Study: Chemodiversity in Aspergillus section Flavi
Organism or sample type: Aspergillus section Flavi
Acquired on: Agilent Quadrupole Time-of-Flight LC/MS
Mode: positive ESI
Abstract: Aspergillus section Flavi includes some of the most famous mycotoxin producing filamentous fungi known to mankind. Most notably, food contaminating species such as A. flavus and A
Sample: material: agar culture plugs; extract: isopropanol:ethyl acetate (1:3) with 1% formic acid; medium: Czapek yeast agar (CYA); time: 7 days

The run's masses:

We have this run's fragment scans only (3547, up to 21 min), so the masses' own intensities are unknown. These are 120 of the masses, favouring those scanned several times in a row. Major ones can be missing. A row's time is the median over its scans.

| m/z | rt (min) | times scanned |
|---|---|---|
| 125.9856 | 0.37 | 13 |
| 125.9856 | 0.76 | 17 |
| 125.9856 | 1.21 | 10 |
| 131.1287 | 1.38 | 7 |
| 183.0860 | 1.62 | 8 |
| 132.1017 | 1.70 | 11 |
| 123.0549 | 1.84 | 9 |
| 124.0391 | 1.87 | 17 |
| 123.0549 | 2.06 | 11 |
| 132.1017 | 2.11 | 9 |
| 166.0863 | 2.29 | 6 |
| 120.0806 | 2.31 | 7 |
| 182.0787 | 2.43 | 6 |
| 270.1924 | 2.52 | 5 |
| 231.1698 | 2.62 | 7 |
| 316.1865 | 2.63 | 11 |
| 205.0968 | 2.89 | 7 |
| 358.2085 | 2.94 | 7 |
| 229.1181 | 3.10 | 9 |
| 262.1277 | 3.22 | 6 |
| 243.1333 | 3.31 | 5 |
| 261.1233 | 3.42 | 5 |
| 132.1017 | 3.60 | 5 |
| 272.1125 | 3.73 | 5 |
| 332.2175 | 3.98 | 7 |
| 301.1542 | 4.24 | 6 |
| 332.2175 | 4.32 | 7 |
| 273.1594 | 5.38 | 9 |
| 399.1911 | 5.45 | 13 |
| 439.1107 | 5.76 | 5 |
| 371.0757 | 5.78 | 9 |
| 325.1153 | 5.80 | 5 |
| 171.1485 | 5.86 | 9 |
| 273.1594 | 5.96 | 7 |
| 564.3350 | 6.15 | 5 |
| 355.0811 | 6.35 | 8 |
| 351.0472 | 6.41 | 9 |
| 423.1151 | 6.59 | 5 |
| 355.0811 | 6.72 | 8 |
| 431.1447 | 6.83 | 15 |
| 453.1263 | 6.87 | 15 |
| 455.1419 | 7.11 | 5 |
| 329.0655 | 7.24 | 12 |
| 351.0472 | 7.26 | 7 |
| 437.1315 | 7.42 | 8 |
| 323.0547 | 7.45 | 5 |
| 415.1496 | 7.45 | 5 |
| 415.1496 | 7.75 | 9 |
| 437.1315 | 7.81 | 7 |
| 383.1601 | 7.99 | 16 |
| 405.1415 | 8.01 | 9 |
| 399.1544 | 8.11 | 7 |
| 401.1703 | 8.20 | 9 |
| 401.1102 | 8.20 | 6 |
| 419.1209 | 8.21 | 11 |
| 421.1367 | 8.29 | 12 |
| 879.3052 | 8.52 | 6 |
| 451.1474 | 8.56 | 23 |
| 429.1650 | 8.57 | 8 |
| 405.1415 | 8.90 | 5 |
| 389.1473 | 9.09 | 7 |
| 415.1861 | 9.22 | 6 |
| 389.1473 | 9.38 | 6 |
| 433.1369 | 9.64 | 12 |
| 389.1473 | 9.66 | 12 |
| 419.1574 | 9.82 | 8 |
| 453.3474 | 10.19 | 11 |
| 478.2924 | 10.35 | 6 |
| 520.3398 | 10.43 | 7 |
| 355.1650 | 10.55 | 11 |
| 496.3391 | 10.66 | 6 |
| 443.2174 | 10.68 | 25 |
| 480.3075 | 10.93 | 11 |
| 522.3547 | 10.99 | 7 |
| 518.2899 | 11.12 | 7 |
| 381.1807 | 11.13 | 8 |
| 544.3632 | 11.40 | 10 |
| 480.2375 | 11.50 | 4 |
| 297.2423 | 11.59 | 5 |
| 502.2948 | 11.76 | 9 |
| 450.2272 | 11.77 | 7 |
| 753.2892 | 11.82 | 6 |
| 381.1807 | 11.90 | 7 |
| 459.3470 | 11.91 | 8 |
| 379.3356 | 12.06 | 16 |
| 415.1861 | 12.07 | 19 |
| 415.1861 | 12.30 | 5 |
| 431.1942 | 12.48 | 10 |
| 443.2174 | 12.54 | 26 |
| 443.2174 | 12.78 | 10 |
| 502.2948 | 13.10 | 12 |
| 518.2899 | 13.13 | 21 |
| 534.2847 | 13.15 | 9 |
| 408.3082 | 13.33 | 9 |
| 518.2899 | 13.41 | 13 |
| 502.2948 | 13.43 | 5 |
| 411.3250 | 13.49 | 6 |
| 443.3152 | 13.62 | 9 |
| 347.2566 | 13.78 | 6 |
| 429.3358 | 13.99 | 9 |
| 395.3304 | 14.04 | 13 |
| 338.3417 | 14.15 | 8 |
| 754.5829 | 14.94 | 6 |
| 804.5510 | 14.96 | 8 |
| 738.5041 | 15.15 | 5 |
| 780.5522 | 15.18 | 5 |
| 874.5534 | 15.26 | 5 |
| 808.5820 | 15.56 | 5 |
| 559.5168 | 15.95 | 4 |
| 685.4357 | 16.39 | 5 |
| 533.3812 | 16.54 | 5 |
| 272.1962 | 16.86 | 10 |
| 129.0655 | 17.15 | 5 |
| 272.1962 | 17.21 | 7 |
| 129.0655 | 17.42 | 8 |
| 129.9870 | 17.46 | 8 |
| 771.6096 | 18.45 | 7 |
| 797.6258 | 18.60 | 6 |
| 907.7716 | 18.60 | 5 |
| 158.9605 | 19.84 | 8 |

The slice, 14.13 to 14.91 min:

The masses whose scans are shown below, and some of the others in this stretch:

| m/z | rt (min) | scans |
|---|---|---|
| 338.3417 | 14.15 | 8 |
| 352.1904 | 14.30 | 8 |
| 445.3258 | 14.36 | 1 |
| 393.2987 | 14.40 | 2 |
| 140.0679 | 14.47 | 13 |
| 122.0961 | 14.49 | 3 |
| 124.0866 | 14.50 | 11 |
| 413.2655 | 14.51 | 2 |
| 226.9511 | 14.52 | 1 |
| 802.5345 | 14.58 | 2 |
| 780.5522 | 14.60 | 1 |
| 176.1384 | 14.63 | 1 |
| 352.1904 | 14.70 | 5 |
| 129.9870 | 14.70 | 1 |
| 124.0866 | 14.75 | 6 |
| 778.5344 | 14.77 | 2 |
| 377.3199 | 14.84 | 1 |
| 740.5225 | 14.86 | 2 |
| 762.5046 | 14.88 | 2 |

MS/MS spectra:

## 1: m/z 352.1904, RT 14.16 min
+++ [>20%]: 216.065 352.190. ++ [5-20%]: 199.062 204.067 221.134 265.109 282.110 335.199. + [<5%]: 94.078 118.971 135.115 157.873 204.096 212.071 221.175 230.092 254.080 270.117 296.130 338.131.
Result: Tentative composition C22H26NO3+.
Annotated peaks: m/z 352.190 C22H26NO3+ (precursor); m/z 216.065 C12H10NO3+; m/z 212.071 C13H10NO2+; m/z 199.062 C12H9NO2+•

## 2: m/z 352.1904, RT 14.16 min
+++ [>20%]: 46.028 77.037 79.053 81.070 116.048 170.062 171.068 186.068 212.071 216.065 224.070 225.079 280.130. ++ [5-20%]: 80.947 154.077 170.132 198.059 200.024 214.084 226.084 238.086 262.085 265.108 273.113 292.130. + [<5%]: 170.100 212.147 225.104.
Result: Tentative composition C22H26NO3+.
Annotated peaks: m/z 265.108 C17H15NO2+•; m/z 238.086 C15H12NO2+; m/z 225.079 C14H11NO2+•; m/z 224.070 C14H10NO2+; m/z 216.065 C12H10NO3+; m/z 212.071 C13H10NO2+; m/z 186.068 C12H10O2+•; m/z 171.068 C11H9NO+•; m/z 154.077 C12H10+•; m/z 81.070 C6H9+; m/z 46.028 CH4NO+

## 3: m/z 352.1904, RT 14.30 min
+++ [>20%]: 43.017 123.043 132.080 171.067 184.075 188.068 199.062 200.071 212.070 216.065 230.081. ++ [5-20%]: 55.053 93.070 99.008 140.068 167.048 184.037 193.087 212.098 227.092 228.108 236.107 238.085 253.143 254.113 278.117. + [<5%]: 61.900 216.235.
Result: Tentative composition C22H26NO3+.
Annotated peaks: m/z 278.117 C18H16NO2+; m/z 238.085 C15H12NO2+; m/z 236.107 C16H14NO+; m/z 230.081 C13H12NO3+; m/z 216.065 C12H10NO3+; m/z 212.070 C13H10NO2+; m/z 199.062 C12H9NO2+•; m/z 193.087 C14H11N+•; m/z 184.075 C12H10NO+; m/z 171.067 C11H9NO+•; m/z 167.048 C12H7O+; m/z 132.080 C9H10N+; m/z 99.008 C4H3O3+; m/z 93.070 C7H9+

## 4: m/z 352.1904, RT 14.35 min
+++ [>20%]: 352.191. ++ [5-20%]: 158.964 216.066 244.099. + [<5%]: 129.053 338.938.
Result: Tentative composition C22H26NO3+.

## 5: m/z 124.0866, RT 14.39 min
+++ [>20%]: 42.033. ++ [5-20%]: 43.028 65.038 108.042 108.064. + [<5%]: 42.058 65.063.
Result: Tentatively 3,3'-Iminobispropanenitrile, N#CCCNCCC#N (C6H9N3, [M+H]+). A better scan would help confirm this.
Annotated peaks: m/z 65.038 C5H5+; m/z 42.033 C2H4N+
Chance of each structure for C6H9N3 [M+H]+: 0.59 3,3'-Iminobispropanenitrile, N#CCCNCCC#N; 0.08 2,5-dimethylpyrimidin-4-amine, Cc1ncc(C)c(N)n1; 0.05 2,4,6-trimethyl-1,3,5-triazine, Cc1nc(C)nc(C)n1; 0.28 other

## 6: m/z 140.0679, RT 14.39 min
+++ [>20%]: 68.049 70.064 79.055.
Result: Tentative composition C5H11NNaO2+. A better scan would help confirm this.
Annotated peaks: m/z 70.064 C4H8N+; m/z 68.049 C4H6N+
Chance of each structure for C5H11NO2 [M+Na]+: 0.18 VALINE, CC(C)C(N)C(=O)O; 0.82 other

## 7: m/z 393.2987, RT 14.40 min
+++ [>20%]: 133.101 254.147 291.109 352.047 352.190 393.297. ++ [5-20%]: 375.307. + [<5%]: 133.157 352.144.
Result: C24H41O4+; most likely C24H40O4 as [M+H]+. No structure assigned.

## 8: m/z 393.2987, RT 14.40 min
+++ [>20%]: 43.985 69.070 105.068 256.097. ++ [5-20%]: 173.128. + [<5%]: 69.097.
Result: Tentative composition C24H41O4+. A better scan would help confirm this.
Annotated peaks: m/z 69.070 C5H9+

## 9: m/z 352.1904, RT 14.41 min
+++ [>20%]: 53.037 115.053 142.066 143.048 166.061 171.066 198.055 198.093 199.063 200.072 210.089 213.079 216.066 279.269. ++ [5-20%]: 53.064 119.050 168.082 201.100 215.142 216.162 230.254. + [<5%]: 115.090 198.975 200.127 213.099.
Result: Tentative composition C22H26NO3+.
Annotated peaks: m/z 216.066 C12H10NO3+; m/z 215.142 C15H19O+; m/z 213.079 C13H11NO2+•; m/z 199.063 C12H9NO2+•; m/z 198.055 C12H8NO2+; m/z 166.061 C9H10O3+•; m/z 143.048 C10H7O+; m/z 142.066 C10H8N+; m/z 119.050 C8H7O+

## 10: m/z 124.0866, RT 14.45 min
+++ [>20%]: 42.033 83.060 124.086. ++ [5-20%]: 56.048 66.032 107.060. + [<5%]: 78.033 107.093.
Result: The ion is C6H10N3+. A better scan would help confirm this.

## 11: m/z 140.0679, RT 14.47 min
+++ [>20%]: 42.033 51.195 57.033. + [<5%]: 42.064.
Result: Tentative composition C5H11NNaO2+. A better scan would help confirm this.
Annotated peaks: m/z 57.033 C3H5O+; m/z 42.033 C2H4N+
Chance of each structure for C5H11NO2 [M+Na]+: 0.28 VALINE, CC(C)C(N)C(=O)O; 0.07 Isovaline, CCC(C)(N)C(=O)O; 0.05 4-aminopentanoic acid, CC(N)CCC(=O)O; 0.60 other

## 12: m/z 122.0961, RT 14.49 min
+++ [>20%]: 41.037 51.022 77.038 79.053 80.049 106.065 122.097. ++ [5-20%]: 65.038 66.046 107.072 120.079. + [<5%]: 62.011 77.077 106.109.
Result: The ion is C8H12N+. Likely class: Pyridines and derivatives.
Annotated peaks: m/z 122.097 C8H12N+ (precursor); m/z 107.072 C7H9N+•; m/z 106.065 C7H8N+; m/z 80.049 C5H6N+; m/z 77.038 C6H5+; m/z 65.038 C5H5+; m/z 51.022 C4H3+

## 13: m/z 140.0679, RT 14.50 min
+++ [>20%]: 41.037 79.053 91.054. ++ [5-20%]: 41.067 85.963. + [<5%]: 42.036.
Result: Tentative composition C5H11NNaO2+. A better scan would help confirm this. Some main peaks are unassigned, so the spectrum may be mixed.

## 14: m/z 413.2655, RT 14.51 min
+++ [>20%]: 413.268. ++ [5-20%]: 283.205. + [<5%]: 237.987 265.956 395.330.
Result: C24H38NaO4+; most likely C24H38O4 as [M+Na]+. No structure assigned.

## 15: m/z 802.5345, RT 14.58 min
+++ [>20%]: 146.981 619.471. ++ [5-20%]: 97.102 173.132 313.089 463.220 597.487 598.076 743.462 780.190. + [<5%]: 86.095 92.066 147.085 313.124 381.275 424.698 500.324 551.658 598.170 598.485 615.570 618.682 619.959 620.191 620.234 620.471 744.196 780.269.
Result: C44H78NNaO8P+; most likely C44H78NO8P as [M+Na]+. No structure assigned. Likely class: Glycerophospholipids.
Annotated peaks: m/z 743.462 C41H69NaO8P+; m/z 173.132 C13H17+; m/z 146.981 C2H5NaO4P+; m/z 97.102 C7H13+

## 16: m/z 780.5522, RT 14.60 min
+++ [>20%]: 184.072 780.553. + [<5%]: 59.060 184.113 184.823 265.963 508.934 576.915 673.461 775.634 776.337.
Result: Appears at about the same time as scan 15, and the two masses fit one molecule, C44H78NO8P, as [M+Na]+ there and [M+H]+ here. PC 36:5, C44H78NO8P, [M+H]+; phosphatidylcholine by its class-specific fragments.
Annotated peaks: m/z 780.553 C44H79NO8P+ (precursor)

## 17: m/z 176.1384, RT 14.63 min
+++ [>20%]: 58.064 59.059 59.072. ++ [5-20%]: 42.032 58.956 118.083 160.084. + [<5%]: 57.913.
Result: Tentative composition C7H18N3O2+. A better scan would help confirm this.
Annotated peaks: m/z 58.064 C3H8N+

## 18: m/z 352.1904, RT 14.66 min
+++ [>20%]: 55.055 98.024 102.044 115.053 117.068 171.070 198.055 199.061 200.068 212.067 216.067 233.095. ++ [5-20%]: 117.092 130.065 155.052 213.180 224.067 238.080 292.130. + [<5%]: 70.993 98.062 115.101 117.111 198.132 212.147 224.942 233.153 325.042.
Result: The ion is C22H26NO3+. A better scan would help confirm this.

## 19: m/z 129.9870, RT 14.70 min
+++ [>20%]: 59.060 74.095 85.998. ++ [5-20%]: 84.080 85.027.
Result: Losses from the precursor: CO2 to 85.998. No formula scored well. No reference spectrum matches.

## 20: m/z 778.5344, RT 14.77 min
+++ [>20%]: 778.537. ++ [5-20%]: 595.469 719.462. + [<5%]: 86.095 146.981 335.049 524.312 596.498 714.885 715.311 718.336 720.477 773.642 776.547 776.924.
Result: C42H78NNaO8P+; most likely C42H78NO8P as [M+Na]+. No structure assigned. Likely class: Glycerophospholipids. A better scan would help confirm this.
Annotated peaks: m/z 778.537 C42H78NNaO8P+ (precursor); m/z 719.462 C39H69NaO8P+; m/z 146.981 C2H5NaO4P+

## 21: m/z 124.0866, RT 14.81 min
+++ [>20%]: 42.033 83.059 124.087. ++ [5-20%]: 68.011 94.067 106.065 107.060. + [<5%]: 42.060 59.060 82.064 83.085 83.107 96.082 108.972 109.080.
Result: The ion is C6H10N3+. A better scan would help confirm this.
Annotated peaks: m/z 124.087 C6H10N3+ (precursor); m/z 107.060 C6H7N2+; m/z 83.059 C4H7N2+; m/z 82.064 C5H8N+; m/z 42.033 C2H4N+

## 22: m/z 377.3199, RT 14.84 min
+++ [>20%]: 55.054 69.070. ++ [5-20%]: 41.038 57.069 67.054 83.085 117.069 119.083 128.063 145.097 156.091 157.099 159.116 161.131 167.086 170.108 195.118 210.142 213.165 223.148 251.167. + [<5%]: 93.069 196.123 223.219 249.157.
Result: Tentative composition C28H41+.
Annotated peaks: m/z 223.148 C17H19+; m/z 159.116 C12H15+; m/z 117.069 C9H9+; m/z 83.085 C6H11+; m/z 69.070 C5H9+; m/z 67.054 C5H7+; m/z 57.069 C4H9+; m/z 55.054 C4H7+; m/z 41.038 C3H5+

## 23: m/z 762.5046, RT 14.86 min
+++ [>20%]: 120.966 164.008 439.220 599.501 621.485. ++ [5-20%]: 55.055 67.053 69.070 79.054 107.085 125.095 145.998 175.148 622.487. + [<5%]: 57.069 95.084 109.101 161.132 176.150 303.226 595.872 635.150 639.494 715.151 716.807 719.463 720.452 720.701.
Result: C41H74NNaO8P+; most likely C41H74NO8P as [M+Na]+. No structure assigned.
Annotated peaks: m/z 175.148 C13H19+; m/z 164.008 C2H8NNaO4P+; m/z 145.998 C2H6NNaO3P+; m/z 107.085 C8H11+; m/z 79.054 C6H7+; m/z 69.070 C5H9+; m/z 67.053 C5H7+; m/z 55.055 C4H7+

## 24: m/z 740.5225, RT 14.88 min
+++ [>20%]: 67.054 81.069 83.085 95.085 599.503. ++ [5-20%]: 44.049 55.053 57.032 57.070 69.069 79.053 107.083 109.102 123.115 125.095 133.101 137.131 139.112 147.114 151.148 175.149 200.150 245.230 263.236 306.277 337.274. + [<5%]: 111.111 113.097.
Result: Appears at about the same time as scan 23, and together they fit one molecule, C41H74NO8P, as [M+Na]+ there and [M+H]+ here. [M+H]+ of PE 36:4, C41H74NO8P (rule-based lipid annotation). Only the total of carbons and double bonds is known.
Annotated peaks: m/z 599.503 C39H67O4+; m/z 337.274 C21H37O3+; m/z 263.236 C18H31O+; m/z 151.148 C11H19+; m/z 139.112 C9H15O+; m/z 137.131 C10H17+; m/z 133.101 C10H13+; m/z 125.095 C8H13O+; m/z 113.097 C7H13O+; m/z 109.102 C8H13+; m/z 95.085 C7H11+; m/z 83.085 C6H11+; m/z 81.069 C6H9+; m/z 69.069 C5H9+; m/z 67.054 C5H7+; m/z 57.070 C4H9+; m/z 57.032 C3H5O+; m/z 44.049 C2H6N+

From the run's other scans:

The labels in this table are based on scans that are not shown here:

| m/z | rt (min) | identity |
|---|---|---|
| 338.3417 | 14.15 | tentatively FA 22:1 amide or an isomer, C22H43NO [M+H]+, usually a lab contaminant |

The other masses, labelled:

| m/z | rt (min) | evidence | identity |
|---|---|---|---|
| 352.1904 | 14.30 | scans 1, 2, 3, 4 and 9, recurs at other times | tentatively C22H26NO3+ (perhaps background, or a peak's tail) |
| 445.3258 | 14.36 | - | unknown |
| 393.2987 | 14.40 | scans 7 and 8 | probably C24H40O4 [M+H]+ |
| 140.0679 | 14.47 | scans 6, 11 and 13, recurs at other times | tentatively C5H11NNaO2+ (perhaps background, or a peak's tail) |
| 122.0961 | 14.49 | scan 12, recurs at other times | C8H12N+ (perhaps background, or a peak's tail) |
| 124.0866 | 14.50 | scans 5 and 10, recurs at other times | tentatively 3,3'-Iminobispropanenitrile, C6H9N3 [M+H]+ (perhaps background, or a peak's tail) |
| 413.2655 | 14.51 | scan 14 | probably C24H38O4 [M+Na]+ |
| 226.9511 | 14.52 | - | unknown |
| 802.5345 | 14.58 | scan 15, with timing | probably [M+Na]+ of the molecule that gives 780.5522 (PC 36:5) |
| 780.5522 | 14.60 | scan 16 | PC 36:5, C44H78NO8P [M+H]+ |
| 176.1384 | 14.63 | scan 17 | tentatively C7H18N3O2+ |
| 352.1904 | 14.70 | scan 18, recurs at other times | probably C22H26NO3+ (perhaps background, or a peak's tail) |
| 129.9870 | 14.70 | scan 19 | unknown |
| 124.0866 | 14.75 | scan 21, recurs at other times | probably C6H10N3+ (perhaps background, or a peak's tail) |
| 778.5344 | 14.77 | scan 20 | probably C42H78NO8P [M+Na]+ |
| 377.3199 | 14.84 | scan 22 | tentatively C28H41+ |
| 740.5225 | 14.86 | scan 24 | PE 36:4, C41H74NO8P [M+H]+ |
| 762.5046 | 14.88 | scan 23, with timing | probably [M+Na]+ of the molecule that gives 740.5225 (PE 36:4) |

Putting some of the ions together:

- At 14.60 min, 2 masses probably come from one molecule, PC 36:5 (C44H78NO8P): 780.5522 [M+H]+ and 802.5345 [M+Na]+.
- At 14.86 min, 2 masses probably come from one molecule, PE 36:4 (C41H74NO8P): 740.5225 [M+H]+ and 762.5046 [M+Na]+.